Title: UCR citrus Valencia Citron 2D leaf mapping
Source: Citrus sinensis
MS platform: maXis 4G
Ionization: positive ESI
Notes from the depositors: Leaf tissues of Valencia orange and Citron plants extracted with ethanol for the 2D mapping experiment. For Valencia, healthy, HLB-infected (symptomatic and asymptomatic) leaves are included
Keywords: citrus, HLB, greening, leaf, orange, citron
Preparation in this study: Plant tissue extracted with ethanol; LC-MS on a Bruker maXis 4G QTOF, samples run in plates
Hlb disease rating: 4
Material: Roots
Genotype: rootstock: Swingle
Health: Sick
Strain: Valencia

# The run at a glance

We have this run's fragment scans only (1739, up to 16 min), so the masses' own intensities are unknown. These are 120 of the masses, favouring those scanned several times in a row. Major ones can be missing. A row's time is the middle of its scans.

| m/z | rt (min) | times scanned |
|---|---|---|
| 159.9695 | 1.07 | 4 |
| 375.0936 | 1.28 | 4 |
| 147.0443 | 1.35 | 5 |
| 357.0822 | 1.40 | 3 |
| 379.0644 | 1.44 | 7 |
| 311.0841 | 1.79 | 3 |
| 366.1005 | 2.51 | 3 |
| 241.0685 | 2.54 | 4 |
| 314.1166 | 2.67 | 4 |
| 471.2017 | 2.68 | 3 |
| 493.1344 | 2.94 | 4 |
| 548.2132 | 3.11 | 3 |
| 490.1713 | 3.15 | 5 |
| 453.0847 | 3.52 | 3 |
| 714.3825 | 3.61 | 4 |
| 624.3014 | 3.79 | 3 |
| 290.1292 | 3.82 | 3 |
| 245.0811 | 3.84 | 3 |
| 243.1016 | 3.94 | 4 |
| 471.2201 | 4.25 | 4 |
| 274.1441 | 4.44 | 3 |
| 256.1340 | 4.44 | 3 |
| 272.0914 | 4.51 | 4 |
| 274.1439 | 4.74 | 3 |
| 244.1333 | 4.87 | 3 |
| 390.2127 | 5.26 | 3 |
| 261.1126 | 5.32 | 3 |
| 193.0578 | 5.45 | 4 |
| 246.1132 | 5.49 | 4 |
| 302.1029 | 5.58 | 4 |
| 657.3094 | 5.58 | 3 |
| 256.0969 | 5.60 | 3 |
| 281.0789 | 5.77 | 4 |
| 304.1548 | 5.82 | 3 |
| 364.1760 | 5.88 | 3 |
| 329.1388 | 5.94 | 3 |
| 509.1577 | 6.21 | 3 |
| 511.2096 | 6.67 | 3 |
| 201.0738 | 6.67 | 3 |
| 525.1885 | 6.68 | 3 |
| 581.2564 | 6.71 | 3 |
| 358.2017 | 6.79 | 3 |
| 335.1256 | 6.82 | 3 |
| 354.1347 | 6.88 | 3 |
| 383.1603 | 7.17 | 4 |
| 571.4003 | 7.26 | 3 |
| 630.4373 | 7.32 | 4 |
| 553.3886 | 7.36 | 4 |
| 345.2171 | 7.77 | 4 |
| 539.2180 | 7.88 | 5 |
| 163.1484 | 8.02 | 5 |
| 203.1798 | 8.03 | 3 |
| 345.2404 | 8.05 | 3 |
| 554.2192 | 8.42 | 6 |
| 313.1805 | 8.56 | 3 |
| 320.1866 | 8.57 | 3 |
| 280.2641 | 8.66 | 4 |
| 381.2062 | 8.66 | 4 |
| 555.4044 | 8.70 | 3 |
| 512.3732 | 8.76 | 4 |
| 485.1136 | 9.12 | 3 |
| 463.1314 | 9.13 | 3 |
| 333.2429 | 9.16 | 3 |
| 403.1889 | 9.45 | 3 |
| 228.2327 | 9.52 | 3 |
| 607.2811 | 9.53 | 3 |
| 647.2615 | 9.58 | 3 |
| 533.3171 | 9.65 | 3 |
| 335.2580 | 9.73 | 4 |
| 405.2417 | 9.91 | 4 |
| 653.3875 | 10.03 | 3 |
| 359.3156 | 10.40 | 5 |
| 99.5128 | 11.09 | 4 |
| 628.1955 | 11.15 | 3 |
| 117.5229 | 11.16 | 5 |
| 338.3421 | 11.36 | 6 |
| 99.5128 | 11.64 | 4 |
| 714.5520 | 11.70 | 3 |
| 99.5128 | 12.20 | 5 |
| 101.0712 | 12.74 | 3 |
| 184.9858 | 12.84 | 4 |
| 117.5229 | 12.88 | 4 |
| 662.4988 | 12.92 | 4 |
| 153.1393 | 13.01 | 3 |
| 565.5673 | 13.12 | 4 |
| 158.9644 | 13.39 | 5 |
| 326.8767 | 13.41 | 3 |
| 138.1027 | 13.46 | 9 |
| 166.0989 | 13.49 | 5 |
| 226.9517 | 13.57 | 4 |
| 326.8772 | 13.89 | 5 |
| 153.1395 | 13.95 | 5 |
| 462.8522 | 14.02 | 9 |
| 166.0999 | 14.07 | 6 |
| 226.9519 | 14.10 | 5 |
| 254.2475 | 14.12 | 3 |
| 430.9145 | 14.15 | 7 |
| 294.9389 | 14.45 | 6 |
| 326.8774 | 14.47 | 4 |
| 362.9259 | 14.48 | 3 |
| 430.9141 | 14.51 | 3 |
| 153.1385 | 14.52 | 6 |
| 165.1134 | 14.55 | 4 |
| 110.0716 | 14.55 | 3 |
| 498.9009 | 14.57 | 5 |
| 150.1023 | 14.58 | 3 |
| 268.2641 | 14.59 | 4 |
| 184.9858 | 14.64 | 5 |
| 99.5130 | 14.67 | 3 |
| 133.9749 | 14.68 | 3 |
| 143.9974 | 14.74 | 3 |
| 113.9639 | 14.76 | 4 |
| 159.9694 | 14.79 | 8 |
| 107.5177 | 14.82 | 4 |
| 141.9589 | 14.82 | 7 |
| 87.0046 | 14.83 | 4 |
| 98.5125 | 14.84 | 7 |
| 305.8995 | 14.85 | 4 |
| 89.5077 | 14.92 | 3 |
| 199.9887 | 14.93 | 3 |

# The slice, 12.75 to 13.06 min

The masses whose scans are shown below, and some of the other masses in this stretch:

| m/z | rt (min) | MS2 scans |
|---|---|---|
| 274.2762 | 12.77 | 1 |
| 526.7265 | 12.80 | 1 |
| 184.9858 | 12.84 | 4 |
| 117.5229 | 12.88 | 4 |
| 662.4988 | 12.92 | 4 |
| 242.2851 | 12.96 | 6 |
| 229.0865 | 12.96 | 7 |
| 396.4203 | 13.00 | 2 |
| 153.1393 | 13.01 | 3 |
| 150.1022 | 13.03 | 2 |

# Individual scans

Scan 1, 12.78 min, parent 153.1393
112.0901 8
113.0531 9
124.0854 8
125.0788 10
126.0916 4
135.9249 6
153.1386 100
Best ion formula, uncertain: C9H17N2+. A better scan would help confirm this.

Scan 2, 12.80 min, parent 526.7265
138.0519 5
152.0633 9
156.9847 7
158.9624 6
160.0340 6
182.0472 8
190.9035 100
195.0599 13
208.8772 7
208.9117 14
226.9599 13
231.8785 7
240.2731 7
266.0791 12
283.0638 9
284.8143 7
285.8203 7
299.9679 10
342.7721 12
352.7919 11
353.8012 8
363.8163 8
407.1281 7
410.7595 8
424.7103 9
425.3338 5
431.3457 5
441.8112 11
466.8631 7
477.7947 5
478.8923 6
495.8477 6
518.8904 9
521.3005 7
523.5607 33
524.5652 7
Reads as inorganic or metal-containing ion. (p = 0.65)

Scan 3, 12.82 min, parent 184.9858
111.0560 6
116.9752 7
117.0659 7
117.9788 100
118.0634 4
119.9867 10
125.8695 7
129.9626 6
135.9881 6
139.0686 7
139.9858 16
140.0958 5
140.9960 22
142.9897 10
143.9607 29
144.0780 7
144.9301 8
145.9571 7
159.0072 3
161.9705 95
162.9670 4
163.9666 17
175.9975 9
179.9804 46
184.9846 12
Reads as inorganic or metal-containing ion. (p = 0.80)

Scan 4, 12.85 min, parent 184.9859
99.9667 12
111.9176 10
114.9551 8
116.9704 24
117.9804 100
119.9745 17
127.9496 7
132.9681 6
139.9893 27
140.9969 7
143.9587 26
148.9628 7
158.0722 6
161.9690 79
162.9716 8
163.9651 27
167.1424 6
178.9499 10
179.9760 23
Reads as inorganic or metal-containing ion. (p = 0.80)

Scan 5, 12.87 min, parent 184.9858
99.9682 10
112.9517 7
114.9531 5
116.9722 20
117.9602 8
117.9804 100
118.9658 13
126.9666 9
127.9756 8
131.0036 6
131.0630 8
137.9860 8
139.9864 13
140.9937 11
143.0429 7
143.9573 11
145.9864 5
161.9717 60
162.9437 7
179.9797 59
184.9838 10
Reads as inorganic or metal-containing ion. (p = 0.80)

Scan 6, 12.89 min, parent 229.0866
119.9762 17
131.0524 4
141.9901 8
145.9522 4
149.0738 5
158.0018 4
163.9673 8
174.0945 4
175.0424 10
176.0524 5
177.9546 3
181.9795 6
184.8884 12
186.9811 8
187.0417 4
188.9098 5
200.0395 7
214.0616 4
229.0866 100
Ion formula C14H13O3+; adduct and structure open. A better scan would help confirm this.

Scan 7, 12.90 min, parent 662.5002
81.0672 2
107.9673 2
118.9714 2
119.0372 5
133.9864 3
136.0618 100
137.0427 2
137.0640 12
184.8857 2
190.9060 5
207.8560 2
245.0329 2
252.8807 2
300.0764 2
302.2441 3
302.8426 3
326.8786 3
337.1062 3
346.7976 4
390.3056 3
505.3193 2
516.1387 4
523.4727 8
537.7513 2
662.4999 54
Ion C40H64N5O3+, likely [M+H]+ of C40H63N5O3; structure open. A better scan would help confirm this. (p = 0.70).
Annotated peaks:
- 136.0618 C5H6N5+
- 523.4727 C34H59N4+
- 662.4999 precursor
Possible structures for C40H63N5O3 [M+H]+ (probability):
- 0.24 adenosylhopane, CC(CCC1OC(n2cnc3c(N)ncnc32)C(O)C1O)C1CCC2(C)C1CCC1(C)C2CCC2C3(C)CCCC(C)(C)C3CCC21C
- 0.12 CC(CCC1OC(n2cnc3c(N)ncnc32)C(O)C1O)C1CC2CCC3(C)C(CCC4C5(C)CCCC(C)(C)C5CCC43C)C2(C)C1
- 0.64 not listed

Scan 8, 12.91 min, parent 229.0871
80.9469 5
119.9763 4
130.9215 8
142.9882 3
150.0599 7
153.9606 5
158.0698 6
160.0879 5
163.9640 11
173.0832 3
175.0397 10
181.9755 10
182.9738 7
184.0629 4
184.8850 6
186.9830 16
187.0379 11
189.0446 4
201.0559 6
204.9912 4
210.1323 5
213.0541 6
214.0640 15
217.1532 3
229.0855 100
Ion formula C14H13O3+; adduct and structure open. A better scan would help confirm this.

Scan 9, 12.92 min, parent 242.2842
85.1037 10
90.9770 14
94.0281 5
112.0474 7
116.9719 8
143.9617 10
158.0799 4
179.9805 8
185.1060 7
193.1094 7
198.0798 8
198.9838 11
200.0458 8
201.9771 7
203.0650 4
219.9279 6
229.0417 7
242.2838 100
Best ion formula, uncertain: C16H36N+.

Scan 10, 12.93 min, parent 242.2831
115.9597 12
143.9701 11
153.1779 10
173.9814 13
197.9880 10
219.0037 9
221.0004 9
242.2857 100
Best ion formula, uncertain: C16H36N+. A better scan would help confirm this.

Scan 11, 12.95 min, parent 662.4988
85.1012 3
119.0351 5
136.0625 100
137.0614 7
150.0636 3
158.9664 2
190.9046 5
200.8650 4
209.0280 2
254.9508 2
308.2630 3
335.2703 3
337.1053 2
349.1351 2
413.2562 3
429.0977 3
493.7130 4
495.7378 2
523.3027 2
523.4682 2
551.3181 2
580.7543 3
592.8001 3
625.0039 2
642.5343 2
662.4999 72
Ion C40H64N5O3+, likely [M+H]+ of C40H63N5O3; structure open. A better scan would help confirm this. (p = 0.70).
Annotated peaks:
- 119.0351 C5H3N4+
- 136.0625 C5H6N5+
- 662.4999 precursor
Possible structures for C40H63N5O3 [M+H]+ (probability):
- 0.24 adenosylhopane, CC(CCC1OC(n2cnc3c(N)ncnc32)C(O)C1O)C1CCC2(C)C1CCC1(C)C2CCC2C3(C)CCCC(C)(C)C3CCC21C
- 0.08 CC(CCC1OC(n2cnc3c(N)ncnc32)C(O)C1O)C1CC2CCC3(C)C(CCC4C5(C)CCCC(C)(C)C5CCC43C)C2(C)C1
- 0.68 not listed

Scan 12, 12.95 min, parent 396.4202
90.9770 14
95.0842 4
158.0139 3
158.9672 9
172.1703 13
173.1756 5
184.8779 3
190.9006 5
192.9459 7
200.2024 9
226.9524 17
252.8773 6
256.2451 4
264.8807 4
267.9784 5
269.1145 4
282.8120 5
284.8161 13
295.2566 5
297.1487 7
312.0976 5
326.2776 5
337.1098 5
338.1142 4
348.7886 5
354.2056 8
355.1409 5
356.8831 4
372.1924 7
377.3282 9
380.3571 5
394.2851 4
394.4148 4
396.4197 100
Best ion formula, uncertain: C26H54NO+.

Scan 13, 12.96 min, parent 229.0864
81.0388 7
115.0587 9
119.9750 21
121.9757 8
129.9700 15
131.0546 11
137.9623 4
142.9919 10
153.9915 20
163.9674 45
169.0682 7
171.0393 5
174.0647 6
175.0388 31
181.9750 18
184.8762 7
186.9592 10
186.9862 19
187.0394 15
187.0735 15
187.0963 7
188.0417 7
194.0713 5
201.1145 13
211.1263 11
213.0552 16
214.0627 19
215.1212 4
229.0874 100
Best ion formula, uncertain: C14H13O3+.

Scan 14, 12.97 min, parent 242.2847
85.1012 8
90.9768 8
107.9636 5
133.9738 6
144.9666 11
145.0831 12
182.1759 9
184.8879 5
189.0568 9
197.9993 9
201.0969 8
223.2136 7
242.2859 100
Best ion formula, uncertain: C16H36N+.

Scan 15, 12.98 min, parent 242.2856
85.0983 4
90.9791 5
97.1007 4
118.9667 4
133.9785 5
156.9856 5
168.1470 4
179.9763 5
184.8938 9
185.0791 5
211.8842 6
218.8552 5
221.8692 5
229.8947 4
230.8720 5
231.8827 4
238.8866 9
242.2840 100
Best ion formula, uncertain: C16H36N+. A better scan would help confirm this.

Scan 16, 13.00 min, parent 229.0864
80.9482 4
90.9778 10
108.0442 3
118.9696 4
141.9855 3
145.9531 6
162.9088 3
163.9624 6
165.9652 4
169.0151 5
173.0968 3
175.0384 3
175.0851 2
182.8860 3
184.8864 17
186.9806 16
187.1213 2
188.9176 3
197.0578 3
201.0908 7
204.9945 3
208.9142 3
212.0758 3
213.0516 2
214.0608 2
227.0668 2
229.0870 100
Best ion formula, uncertain: C14H13O3+.

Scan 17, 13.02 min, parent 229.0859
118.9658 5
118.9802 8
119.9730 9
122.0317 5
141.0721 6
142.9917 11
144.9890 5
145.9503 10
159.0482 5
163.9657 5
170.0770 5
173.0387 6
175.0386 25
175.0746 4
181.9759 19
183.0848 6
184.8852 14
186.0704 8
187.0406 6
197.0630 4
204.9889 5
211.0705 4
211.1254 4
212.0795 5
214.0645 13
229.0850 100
Ion formula C14H13O3+; adduct and structure open.

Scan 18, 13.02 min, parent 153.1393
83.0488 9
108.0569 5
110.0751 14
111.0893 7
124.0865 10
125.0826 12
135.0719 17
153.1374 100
Best ion formula, uncertain: C9H17N2+. A better scan would help confirm this.

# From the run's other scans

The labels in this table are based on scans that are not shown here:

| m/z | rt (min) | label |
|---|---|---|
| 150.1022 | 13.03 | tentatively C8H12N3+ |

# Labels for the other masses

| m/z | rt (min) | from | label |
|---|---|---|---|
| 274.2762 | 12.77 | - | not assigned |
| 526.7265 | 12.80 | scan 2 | probably an inorganic or metal-containing ion |
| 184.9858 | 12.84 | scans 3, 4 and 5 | probably an inorganic or metal-containing ion |
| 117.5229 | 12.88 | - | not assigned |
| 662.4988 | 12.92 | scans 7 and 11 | probably C40H63N5O3 [M+H]+ |
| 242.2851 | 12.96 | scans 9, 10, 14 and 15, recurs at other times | tentatively C16H36N+ (perhaps background, or a peak's tail) |
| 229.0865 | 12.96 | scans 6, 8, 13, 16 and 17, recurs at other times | probably C14H13O3+ (perhaps background, or a peak's tail) |
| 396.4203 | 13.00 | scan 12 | tentatively C26H54NO+ |
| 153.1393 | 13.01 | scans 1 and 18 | tentatively C9H17N2+ |